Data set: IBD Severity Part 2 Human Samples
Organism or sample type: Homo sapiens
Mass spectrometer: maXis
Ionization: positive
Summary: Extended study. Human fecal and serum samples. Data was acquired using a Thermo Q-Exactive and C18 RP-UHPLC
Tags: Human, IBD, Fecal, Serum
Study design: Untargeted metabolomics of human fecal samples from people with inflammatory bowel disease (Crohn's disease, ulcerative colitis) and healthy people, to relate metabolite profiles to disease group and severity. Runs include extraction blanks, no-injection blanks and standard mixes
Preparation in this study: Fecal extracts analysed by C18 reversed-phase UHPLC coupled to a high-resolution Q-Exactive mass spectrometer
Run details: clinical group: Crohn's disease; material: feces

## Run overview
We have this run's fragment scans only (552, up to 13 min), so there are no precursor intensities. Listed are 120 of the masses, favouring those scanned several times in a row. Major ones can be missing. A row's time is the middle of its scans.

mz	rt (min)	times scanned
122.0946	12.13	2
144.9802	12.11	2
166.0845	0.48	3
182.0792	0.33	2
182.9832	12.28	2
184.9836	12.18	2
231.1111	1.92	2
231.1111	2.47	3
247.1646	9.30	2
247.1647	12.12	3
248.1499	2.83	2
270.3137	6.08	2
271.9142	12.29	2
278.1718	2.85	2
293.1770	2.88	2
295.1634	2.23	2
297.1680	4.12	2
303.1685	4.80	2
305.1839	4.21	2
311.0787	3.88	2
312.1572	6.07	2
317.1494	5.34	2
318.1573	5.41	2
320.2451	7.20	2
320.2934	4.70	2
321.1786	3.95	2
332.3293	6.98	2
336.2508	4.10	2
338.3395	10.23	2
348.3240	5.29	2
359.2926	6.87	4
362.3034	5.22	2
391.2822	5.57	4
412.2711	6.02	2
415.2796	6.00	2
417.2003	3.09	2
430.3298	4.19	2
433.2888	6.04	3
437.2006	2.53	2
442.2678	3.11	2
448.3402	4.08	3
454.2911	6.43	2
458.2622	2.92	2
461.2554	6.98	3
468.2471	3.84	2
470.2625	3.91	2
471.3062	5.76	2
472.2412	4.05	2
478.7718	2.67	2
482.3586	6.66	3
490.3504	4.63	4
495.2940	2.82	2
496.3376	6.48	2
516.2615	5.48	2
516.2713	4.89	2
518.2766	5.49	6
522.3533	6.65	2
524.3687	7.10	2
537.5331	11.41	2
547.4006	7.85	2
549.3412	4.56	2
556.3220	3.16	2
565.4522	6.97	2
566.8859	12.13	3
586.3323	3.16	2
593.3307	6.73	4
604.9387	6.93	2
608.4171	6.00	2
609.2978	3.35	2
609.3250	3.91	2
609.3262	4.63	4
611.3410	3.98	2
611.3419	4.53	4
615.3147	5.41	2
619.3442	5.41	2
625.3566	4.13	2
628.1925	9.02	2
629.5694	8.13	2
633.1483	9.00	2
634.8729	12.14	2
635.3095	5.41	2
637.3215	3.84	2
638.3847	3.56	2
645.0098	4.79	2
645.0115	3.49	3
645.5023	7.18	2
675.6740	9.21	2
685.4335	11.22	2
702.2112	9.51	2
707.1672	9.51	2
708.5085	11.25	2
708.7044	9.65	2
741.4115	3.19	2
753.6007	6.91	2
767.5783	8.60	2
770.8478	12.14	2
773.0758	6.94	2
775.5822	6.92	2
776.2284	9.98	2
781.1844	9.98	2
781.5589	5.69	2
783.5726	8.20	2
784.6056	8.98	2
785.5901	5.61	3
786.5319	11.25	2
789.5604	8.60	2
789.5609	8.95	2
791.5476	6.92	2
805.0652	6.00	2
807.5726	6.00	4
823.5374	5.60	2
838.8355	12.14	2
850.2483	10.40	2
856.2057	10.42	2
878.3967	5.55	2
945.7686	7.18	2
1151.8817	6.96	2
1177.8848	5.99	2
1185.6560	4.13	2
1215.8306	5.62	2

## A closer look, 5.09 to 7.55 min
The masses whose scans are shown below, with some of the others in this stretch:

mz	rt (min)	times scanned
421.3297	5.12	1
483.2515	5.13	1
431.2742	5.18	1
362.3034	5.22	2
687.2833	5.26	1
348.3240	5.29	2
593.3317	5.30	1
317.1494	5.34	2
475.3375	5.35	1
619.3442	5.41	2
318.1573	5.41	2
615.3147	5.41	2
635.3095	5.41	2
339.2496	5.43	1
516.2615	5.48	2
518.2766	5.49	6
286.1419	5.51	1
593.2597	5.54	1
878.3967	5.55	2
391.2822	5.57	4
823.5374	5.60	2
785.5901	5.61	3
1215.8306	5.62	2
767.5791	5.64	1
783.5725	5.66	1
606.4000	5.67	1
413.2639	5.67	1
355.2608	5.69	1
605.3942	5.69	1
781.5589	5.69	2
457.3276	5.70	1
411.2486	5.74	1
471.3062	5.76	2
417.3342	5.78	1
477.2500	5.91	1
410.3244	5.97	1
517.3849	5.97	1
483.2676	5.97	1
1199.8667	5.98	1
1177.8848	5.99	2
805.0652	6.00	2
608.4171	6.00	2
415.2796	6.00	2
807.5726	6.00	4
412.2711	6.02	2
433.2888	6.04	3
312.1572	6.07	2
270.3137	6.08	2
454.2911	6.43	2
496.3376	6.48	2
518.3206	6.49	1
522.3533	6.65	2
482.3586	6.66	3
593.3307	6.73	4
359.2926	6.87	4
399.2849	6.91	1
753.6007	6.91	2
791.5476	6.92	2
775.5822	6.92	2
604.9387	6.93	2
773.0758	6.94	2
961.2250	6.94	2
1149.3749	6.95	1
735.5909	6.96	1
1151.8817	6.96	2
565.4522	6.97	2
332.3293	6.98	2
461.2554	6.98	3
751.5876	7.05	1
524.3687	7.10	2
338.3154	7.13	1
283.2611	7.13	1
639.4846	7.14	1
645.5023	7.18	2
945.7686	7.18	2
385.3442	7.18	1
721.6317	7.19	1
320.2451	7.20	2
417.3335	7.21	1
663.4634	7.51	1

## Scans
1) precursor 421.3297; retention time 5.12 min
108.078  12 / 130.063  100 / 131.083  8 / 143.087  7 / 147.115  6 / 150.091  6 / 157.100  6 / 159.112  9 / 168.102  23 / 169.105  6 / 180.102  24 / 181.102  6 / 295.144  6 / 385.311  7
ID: Low-mass fragments fit 157.100 C12H13+, 150.091 C9H12NO+, 147.115 C11H15+, 130.063 C9H8N+. Commonly read as 130.063 (indole methylene), though other structures fit.

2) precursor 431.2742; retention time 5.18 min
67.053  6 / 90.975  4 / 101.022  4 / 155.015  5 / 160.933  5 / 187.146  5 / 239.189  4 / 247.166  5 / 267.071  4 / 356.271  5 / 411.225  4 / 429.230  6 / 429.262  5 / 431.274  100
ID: Composition C24H40NaO5+; not identified further. This scan alone may not settle the call.

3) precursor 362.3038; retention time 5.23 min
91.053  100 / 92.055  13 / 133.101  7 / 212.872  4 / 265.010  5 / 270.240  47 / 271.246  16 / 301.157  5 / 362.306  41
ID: Likely C[N+](C)(CCCCCCCCCCCCCC(=O)O)Cc1ccccc1 or a close isomer (C23H40NO2, [M]+). Class: Benzene and substituted derivatives.
Assigned peaks: 91.053 C7H7+; 133.101 C10H13+; 270.240 C16H32NO2+ (loss of C7H8); 362.306 C23H40NO2+ (precursor)

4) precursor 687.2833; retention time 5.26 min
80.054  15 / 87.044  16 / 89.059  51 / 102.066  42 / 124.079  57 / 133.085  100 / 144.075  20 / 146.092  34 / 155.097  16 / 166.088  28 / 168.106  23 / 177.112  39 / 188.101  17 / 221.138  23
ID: Low-mass fragments fit 89.059 C4H9O2+, 87.044 C4H7O2+. Commonly read as 89.059 (polyethylene glycol unit), though other structures fit.

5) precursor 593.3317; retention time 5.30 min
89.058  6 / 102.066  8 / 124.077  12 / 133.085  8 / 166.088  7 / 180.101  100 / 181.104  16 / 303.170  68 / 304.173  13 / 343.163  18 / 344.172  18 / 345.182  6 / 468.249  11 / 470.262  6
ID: Tentatively Urobilinogen, CCC1=C(C)C(Cc2[nH]c(Cc3[nH]c(CC4NC(=O)C(C)=C4CC)c(C)c3CCC(=O)O)c(CCC(=O)O)c2C)NC1=O (C33H44N4O6, [M+H]+). Class: Tetrapyrroles and derivatives.
Assigned peaks: 180.101 C10H14NO2+; 343.163 C19H23N2O4+; 344.172 C22H22N3O+; 345.182 C24H25O2+; 468.249 C31H34NO3+
Structure candidates for C33H44N4O6 [M+H]+, most likely first: Urobilinogen, CCC1=C(C)C(Cc2[nH]c(Cc3[nH]c(CC4NC(=O)C(C)=C4CC)c(C)c3CCC(=O)O)c(CCC(=O)O)c2C)NC1=O, p=0.63; CCC1=C(C)C(Cc2[nH]c(Cc3[nH]c(CC4NC(=O)C(CC)=C4C)c(C)c3CCC(=O)O)c(CCC(=O)O)c2C)NC1=O, p=0.06; something else, p=0.31

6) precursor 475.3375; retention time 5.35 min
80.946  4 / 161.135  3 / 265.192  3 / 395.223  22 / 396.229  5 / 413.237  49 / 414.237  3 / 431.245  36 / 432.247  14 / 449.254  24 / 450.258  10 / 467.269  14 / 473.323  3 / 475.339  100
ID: Best ion formula, uncertain: C27H48NaO5+. This ion alone may not settle the call. Much of the strong signal is not assigned to this ion.

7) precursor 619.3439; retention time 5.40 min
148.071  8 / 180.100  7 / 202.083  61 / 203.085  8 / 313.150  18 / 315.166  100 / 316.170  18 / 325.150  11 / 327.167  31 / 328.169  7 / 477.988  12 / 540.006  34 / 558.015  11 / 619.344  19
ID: Likely Stercobilinogen, CCC1C(=O)NC(Cc2[nH]c(Cc3[nH]c(CC4NC(=O)C(C)C4CC)c(C)c3CCC(=O)O)c(CCC(=O)O)c2C)C1C (C33H48N4O6, [M+Na]+).
Assigned peaks: 180.100 C10H14NO2+; 202.083 C10H13NNaO2+; 619.344 C33H48N4NaO6+ (precursor)
Structure candidates for C33H48N4O6 [M+Na]+, most likely first: Stercobilinogen, CCC1C(=O)NC(Cc2[nH]c(Cc3[nH]c(CC4NC(=O)C(C)C4CC)c(C)c3CCC(=O)O)c(CCC(=O)O)c2C)C1C, p=0.71; something else, p=0.29

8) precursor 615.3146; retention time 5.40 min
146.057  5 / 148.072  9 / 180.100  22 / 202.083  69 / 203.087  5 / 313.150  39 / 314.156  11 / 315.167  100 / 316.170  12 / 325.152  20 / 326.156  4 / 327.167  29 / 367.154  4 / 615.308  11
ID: Tentatively Urobilinogen, CCC1=C(C)C(Cc2[nH]c(Cc3[nH]c(CC4NC(=O)C(C)=C4CC)c(C)c3CCC(=O)O)c(CCC(=O)O)c2C)NC1=O (C33H44N4O6, [M+Na]+). Class: Tetrapyrroles and derivatives. This scan alone may not settle the call.
Assigned peaks: 146.057 C7H9NNaO+; 180.100 C10H14NO2+; 202.083 C10H13NNaO2+; 367.154 C14H24N4NaO6+; 615.308 C33H44N4NaO6+ (precursor)
Structure candidates for C33H44N4O6 [M+Na]+, most likely first: Urobilinogen, CCC1=C(C)C(Cc2[nH]c(Cc3[nH]c(CC4NC(=O)C(C)=C4CC)c(C)c3CCC(=O)O)c(CCC(=O)O)c2C)NC1=O, p=0.64; CCC1=C(C)C(Cc2[nH]c(Cc3[nH]c(CC4NC(=O)C(CC)=C4C)c(C)c3CCC(=O)O)c(CCC(=O)O)c2C)NC1=O, p=0.06; something else, p=0.30

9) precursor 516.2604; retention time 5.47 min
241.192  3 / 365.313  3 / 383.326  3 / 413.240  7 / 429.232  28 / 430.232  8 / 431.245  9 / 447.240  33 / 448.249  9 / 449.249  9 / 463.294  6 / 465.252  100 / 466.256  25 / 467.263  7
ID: Candidate ion formulas, none certain: C25H42NO8S+ 0.17.

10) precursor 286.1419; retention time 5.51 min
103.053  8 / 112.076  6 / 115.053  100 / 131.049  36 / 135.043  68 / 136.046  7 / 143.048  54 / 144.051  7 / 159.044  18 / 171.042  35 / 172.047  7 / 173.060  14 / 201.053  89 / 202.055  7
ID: [M+H]+ of Piperine (C17H19NO3); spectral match. O=C(C=CC=Cc1ccc2c(c1)OCO2)N1CCCCC1. Class: Alkaloids and derivatives.
Assigned peaks: 103.053 C8H7+ (loss of C9H13NO3); 112.076 C6H10NO+ (*C(=O)N1CCCCC1); 115.053 C9H7+ (loss of C8H13NO3); 131.049 C9H7O+ (loss of C8H13NO2); 135.043 C8H7O2+ (loss of C9H13NO); 143.048 C10H7O+ (loss of C7H13NO2); 171.042 C11H7O2+ (loss of C6H13NO); 173.060 C11H9O2+ (*C=CC=Cc1ccc2c(c1)OCO2); 201.053 C12H9O3+ (*C(=O)C=CC=Cc1ccc2c(c1)OCO2)

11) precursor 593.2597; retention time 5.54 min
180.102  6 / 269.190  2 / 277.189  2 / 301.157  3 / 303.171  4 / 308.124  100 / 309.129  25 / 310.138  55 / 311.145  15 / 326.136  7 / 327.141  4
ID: Elutes with scan 10, and the two masses fit one molecule, C17H19NO3, as [M+H]+ there and [2M+Na]+ here. The ion is then C34H38N2NaO6+.
Assigned peaks: 180.102 C10H14NO2+; 310.138 C17H21NNaO3+

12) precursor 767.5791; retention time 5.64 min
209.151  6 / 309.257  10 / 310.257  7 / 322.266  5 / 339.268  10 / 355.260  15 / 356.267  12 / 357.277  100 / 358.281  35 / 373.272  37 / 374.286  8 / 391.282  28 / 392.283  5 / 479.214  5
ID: [M+H]+ of C48H78O7; a weak lead is CC(CCC(=O)OC1CCC2(C)C(C1)CC(O)C1C2CCC2(C)C(C(C)CCC(=O)O)CCC12)C1CCC2C3C(O)CC4CC(O)CCC4(C)C3CCC12C or something close to it. Class: Steroids and steroid derivatives.
Assigned peaks: 209.151 C13H21O2+; 309.257 C23H33+; 339.268 C24H35O+; 355.260 C24H35O2+; 356.267 C24H36O2+•; 357.277 C24H37O2+; 373.272 C24H37O3+; 391.282 C24H39O4+
Structure candidates for C48H78O7 [M+H]+, most likely first: CC(CCC(=O)OC1CCC2(C)C(CCC3C2CC(O)C2(C)C(C(C)CCC(=O)O)CCC32)C1)C1CCC2C3CCC4CC(O)CCC4(C)C3CC(O)C12C, p=0.10; CC(CCC(=O)OC1CCC2(C)C(C1)CC(O)C1C2CCC2(C)C(C(C)CCC(=O)O)CCC12)C1CCC2C3C(O)CC4CC(O)CCC4(C)C3CCC12C, p=0.10; CC(CCC(=O)O)C1CCC2C3C(O)CC4CC(OC(=O)CCC(C)C5CCC6C7CCC8CC(O)CCC8(C)C7CC(O)C56C)CCC4(C)C3CCC12C, p=0.04; CC(CCC(=O)OC1CCC2(C)C(CCC3C2CC(O)C2(C)C(C(C)CCC(=O)O)CCC32)C1)C1CCC2C3C(O)CC4CC(O)CCC4(C)C3CCC12C, p=0.03; something else, p=0.73

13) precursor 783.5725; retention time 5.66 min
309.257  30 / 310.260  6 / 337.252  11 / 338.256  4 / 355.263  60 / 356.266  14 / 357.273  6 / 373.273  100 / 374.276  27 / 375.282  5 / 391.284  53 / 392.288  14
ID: Best ion formula, uncertain: C48H79O8+. This scan alone may not settle the call.
Assigned peaks: 309.257 C23H33+; 357.273 C24H37O2+; 373.273 C24H37O3+; 391.284 C24H39O4+

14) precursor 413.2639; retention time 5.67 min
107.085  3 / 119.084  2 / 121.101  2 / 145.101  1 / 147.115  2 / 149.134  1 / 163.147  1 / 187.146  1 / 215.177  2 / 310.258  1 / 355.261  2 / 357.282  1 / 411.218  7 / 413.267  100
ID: Low-mass fragments fit 163.147 C12H19+, 147.115 C11H15+, 121.101 C9H13+, 107.085 C8H11+.

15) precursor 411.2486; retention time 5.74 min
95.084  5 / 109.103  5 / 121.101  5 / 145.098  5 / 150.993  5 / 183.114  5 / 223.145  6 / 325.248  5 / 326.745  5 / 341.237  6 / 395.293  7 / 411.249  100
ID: C24H36NaO4+; most likely C24H36O4 as [M+Na]+. No structure assigned. Class: Steroids and steroid derivatives. This scan alone may not settle the call.
Assigned peaks: 95.084 C7H11+; 121.101 C9H13+; 325.248 C21H34NaO+ (loss of C3H2O3); 411.249 C24H36NaO4+ (precursor)
Structure candidates for C24H36O4 [M+Na]+, most likely first: 3,12-Diketocholanic acid, CC(CCC(=O)O)C1CCC2C3CCC4CC(=O)CCC4(C)C3CC(=O)C12C, p=0.36; something else, p=0.64

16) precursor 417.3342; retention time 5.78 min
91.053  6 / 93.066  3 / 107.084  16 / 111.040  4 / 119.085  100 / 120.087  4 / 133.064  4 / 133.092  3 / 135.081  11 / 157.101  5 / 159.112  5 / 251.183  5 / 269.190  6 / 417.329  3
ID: Candidate ion formulas, none certain: C27H45O3+ 0.68. Assuming C27H45O3+: fragment formulas: 157.101 C12H13+, 133.064 C9H9O+, 119.085 C9H11+, 107.084 C8H11+, 91.053 C7H7+.

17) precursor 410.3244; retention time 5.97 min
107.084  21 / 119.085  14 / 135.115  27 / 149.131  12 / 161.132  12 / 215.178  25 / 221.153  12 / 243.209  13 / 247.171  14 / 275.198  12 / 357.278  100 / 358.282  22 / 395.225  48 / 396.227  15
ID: Likely Deoxycholic acid, CC(CCC(=O)O)C1CCC2C3CCC4CC(O)CCC4(C)C3CC(O)C12C or a close isomer (C24H40O4, [M+NH4]+). Class: Steroids and steroid derivatives.
Assigned peaks: 107.084 C8H11+; 119.085 C9H11+; 135.115 C10H15+; 149.131 C11H17+; 161.132 C12H17+; 215.178 C16H23+; 221.153 C14H21O2+ (loss of C10H23NO2); 357.278 C24H37O2+ (loss of 2 H2O + NH3)
Structure candidates for C24H40O4 [M+NH4]+, most likely first: Deoxycholic acid, CC(CCC(=O)O)C1CCC2C3CCC4CC(O)CCC4(C)C3CC(O)C12C, p=0.40; Hyodeoxycholic acid, CC(CCC(=O)O)C1CCC2C3CC(O)C4CC(O)CCC4(C)C3CCC12C, p=0.08; ChenoDeoxyCholic acid, CC(CCC(=O)O)C1CCC2C3C(O)CC4CC(O)CCC4(C)C3CCC12C, p=0.08; CC(CCC(=O)O)C1CCC2C3CCC4CC(O)CCC4(C)C3C(O)CC12C, p=0.04; 11beta,12beta-Dihydroxy-5beta-cholan-24-oic Acid, CC(CCC(=O)O)C1CCC2C3CCC4CCCCC4(C)C3C(O)C(O)C12C, p=0.04; something else, p=0.36

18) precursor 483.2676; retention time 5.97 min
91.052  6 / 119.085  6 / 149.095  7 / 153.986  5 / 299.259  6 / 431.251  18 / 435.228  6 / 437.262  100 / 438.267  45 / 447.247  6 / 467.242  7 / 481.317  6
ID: Precursor loses CH2O2 to 437.262. Low-mass fragments fit 149.095 C10H13O+, 119.085 C9H11+.

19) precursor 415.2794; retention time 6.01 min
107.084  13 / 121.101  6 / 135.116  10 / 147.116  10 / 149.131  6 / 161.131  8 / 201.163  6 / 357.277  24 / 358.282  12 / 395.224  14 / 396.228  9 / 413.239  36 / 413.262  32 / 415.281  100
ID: Comes out with scan 17, and the two masses fit one molecule, C24H40O4, as [M+NH4]+ there and [M+Na]+ here. The ion is then C24H40NaO4+.
Assigned peaks: 107.084 C8H11+; 121.101 C9H13+; 135.116 C10H15+; 147.116 C11H15+; 149.131 C11H17+; 161.131 C12H17+; 201.163 C15H21+; 357.277 C24H37O2+; 415.281 C24H40NaO4+ (precursor)

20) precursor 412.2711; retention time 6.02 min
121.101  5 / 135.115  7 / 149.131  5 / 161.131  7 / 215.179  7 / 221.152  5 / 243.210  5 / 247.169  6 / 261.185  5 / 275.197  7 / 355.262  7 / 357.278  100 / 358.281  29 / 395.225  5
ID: Low-mass fragments fit 161.131 C12H17+, 121.101 C9H13+.

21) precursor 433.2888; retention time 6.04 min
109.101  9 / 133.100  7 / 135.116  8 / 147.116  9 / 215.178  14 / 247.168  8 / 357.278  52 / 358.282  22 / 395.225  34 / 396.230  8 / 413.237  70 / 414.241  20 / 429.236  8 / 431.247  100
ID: Composition C24H42NaO5+; not identified further. This ion alone may not settle the call. Much of the strong signal is not assigned to this ion.

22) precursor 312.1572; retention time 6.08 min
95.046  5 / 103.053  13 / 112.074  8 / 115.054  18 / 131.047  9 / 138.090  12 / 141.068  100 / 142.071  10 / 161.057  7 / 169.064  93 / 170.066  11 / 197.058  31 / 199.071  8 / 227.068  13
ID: Tentatively Piperettine, O=C(C=CC=CC=Cc1ccc2c(c1)OCO2)N1CCCCC1 (C19H21NO3, [M+H]+). Class: Benzodioxoles.
Assigned peaks: 103.053 C8H7+; 112.074 C6H10NO+; 115.054 C9H7+ (loss of C10H15NO3); 138.090 C8H12NO+ (loss of C11H10O2); 141.068 C11H9+ (loss of C8H13NO3); 161.057 C10H9O2+ (loss of C9H13NO); 169.064 C12H9O+ (loss of C7H13NO2); 197.058 C13H9O2+ (loss of C6H13NO); 227.068 C14H11O3+ (loss of C5H11N)
Structure candidates for C19H21NO3 [M+H]+, most likely first: Piperettine, O=C(C=CC=CC=Cc1ccc2c(c1)OCO2)N1CCCCC1, p=0.69; something else, p=0.31

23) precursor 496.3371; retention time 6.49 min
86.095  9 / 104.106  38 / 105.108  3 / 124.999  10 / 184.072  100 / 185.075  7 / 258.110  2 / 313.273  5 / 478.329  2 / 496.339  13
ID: LPC 16:0, C24H50NO7P, [M+H]+; lysophosphatidylcholine by its class-specific fragments. The spectrum gives chain length, not branching or attachment site.
Assigned peaks: 86.095 C5H12N+; 104.106 C5H14NO+; 124.999 C2H6O4P+; 184.072 C5H15NO4P+; 313.273 C19H37O3+ (loss of C5H14NO4P); 496.339 C24H51NO7P+ (precursor)

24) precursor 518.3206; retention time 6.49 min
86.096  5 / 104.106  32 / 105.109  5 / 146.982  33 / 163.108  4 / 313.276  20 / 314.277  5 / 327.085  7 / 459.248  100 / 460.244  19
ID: Comes out with scan 23, and together they fit one molecule, C24H50NO7P, as [M+H]+ there and [M+Na]+ here. That would make the ion C24H50NNaO7P+.

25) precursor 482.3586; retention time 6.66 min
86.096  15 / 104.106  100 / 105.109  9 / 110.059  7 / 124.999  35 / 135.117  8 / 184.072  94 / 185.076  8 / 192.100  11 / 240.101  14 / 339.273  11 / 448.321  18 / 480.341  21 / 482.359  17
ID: Likely the lipid LPC O-16:0 (C24H52NO6P, [M+H]+).
Assigned peaks: 86.096 C5H12N+; 104.106 C5H14NO+; 110.059 C6H8NO+; 124.999 C2H6O4P+; 135.117 C10H15+; 184.072 C5H15NO4P+; 192.100 C11H14NO2+; 482.359 C24H53NO6P+ (precursor)

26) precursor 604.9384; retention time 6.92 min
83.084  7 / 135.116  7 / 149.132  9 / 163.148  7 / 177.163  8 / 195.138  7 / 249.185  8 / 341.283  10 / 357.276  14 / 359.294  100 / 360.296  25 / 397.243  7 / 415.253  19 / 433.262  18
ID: Low-mass fragments fit 163.148 C12H19+, 149.132 C11H17+, 135.116 C10H15+, 83.084 C6H11+.

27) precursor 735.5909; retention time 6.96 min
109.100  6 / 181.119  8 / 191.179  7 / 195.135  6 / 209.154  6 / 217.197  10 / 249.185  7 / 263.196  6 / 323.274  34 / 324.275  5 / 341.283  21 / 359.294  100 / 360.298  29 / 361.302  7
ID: Best ion formula, uncertain: C48H79O5+. This scan alone may not settle the call.

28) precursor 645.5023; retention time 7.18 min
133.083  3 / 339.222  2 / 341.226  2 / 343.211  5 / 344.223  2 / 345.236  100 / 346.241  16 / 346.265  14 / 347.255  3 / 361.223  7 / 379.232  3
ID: Candidate ion formulas, none certain: C35H69N2O8+ 0.21.

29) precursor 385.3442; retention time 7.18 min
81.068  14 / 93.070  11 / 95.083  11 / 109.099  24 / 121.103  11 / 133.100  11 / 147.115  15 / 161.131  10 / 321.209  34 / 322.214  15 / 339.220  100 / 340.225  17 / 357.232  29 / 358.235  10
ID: Best ion formula, uncertain: C27H45O+. Much of the strong signal is not assigned to this ion.

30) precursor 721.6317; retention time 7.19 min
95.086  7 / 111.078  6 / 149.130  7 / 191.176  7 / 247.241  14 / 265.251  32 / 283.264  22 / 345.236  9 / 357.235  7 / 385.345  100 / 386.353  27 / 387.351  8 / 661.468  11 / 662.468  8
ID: Best ion formula, uncertain: C45H85O6+.
Assigned peaks: 149.130 C11H17+; 191.176 C14H23+; 247.241 C18H31+; 265.251 C18H33O+; 385.345 C27H45O+; 386.353 C27H46O+•

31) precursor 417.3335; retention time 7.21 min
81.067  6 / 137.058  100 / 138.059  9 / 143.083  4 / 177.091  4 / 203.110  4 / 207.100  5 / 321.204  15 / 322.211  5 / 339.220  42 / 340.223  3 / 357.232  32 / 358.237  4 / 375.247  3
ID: C27H45O3+; most likely C27H44O3 as [M+H]+. No structure assigned.
Assigned peaks: 137.058 C8H9O2+; 207.100 C12H15O3+
Structure candidates for C27H44O3 [M+H]+, most likely first: CCCCCCCCC=CCCCCCCCC(=O)CCc1ccc(O)c(OC)c1 (in silico), p=0.19; something else, p=0.81

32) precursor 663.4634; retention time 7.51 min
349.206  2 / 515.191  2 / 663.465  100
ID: Best ion formula, uncertain: C33H68NaO11+. This ion alone may not settle the call.

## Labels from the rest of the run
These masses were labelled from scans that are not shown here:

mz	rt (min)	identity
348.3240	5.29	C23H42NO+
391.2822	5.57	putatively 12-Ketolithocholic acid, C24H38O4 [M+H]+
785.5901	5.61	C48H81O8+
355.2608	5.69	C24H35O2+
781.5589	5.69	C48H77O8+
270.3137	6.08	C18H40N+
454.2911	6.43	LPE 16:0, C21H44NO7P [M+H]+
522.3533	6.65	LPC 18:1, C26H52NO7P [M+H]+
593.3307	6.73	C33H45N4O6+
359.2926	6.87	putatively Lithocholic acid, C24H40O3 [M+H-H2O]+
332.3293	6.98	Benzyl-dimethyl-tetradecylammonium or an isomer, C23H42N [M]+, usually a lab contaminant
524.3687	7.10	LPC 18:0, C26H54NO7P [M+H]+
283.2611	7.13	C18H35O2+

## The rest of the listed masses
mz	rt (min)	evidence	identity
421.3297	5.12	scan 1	not assigned
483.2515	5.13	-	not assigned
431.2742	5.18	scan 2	probably C24H40NaO5+
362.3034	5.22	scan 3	likely C[N+](C)(CCCCCCCCCCCCCC(=O)O)Cc1ccccc1 or an isomer, C23H40NO2 [M]+
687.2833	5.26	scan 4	not assigned
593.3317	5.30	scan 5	tentatively Urobilinogen, C33H44N4O6 [M+H]+
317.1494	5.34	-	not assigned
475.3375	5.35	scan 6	tentatively C27H48NaO5+ (the spectrum may be mixed)
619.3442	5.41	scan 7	likely Stercobilinogen, C33H48N4O6 [M+Na]+
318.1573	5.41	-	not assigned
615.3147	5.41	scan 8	tentatively Urobilinogen, C33H44N4O6 [M+Na]+
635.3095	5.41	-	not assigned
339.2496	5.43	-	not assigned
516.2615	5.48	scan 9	not assigned
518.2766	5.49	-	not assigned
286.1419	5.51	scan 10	putatively Piperine, C17H19NO3 [M+H]+
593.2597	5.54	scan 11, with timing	probably [2M+Na]+ of the molecule that gives 286.1419 (putatively Piperine)
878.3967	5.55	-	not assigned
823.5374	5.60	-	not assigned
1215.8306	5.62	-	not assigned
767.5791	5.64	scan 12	tentatively CC(CCC(=O)OC1CCC2(C)C(C1)CC(O)C1C2CCC2(C)C(C(C)CCC(=O)O)CCC12)C1CCC2C3C(O)CC4CC(O)CCC4(C)C3CCC12C or an isomer, C48H78O7 [M+H]+
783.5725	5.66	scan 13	tentatively C48H79O8+
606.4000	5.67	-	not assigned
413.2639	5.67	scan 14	not assigned
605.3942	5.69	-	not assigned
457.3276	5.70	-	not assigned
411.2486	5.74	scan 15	probably C24H36O4 [M+Na]+
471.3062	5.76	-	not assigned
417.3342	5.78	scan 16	not assigned
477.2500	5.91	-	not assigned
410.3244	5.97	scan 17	likely Deoxycholic acid or an isomer, C24H40O4 [M+NH4]+
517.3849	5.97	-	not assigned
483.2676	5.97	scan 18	not assigned
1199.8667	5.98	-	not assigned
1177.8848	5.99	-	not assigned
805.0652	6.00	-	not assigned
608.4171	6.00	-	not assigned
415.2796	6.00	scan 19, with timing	probably [M+Na]+ of the molecule that gives 410.3244 (likely Deoxycholic acid or an isomer)
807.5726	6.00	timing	probably [2M+Na]+ of the molecule that gives 410.3244 (likely Deoxycholic acid or an isomer)
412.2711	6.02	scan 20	not assigned
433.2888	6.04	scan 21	probably C24H42NaO5+ (the spectrum may be mixed)
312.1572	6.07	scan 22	tentatively Piperettine, C19H21NO3 [M+H]+
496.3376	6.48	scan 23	LPC 16:0, C24H50NO7P [M+H]+
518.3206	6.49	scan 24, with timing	probably [M+Na]+ of the molecule that gives 496.3376 (LPC 16:0)
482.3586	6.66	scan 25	likely LPC O-16:0, C24H52NO6P [M+H]+
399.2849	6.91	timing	probably [M+Na]+ of the molecule that gives 359.2926 (putatively Lithocholic acid)
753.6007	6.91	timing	probably [2M+H]+ of the molecule that gives 359.2926 (putatively Lithocholic acid)
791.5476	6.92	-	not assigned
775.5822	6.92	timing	probably [2M+Na]+ of the molecule that gives 359.2926 (putatively Lithocholic acid)
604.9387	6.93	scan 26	not assigned
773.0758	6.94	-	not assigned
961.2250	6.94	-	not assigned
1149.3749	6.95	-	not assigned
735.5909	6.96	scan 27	tentatively C48H79O5+
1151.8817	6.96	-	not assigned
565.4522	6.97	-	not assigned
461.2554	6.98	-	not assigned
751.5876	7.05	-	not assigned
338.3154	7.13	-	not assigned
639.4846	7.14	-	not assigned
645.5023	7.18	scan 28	not assigned
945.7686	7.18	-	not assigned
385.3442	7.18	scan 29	tentatively C27H45O+ (the spectrum may be mixed)
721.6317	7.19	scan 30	tentatively C45H85O6+
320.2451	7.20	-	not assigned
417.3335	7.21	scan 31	probably C27H44O3 [M+H]+
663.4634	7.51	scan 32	tentatively C33H68NaO11+

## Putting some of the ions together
- At 5.51 min, 2 masses probably come from one molecule, putatively Piperine (C17H19NO3): 286.1419 [M+H]+ and 593.2597 [2M+Na]+.
- At 5.97 min, 3 masses probably come from one molecule, likely Deoxycholic acid or an isomer (C24H40O4): 410.3244 [M+NH4]+, 415.2796 [M+Na]+ and 807.5726 [2M+Na]+.
- At 6.48 min, 2 masses probably come from one molecule, LPC 16:0 (C24H50NO7P): 496.3376 [M+H]+ and 518.3206 [M+Na]+.
- At 6.87 min, 4 masses probably come from one molecule, putatively Lithocholic acid (C24H40O3): 359.2926 [M+H-H2O]+, 399.2849 [M+Na]+, 753.6007 [2M+H]+ and 775.5822 [2M+Na]+.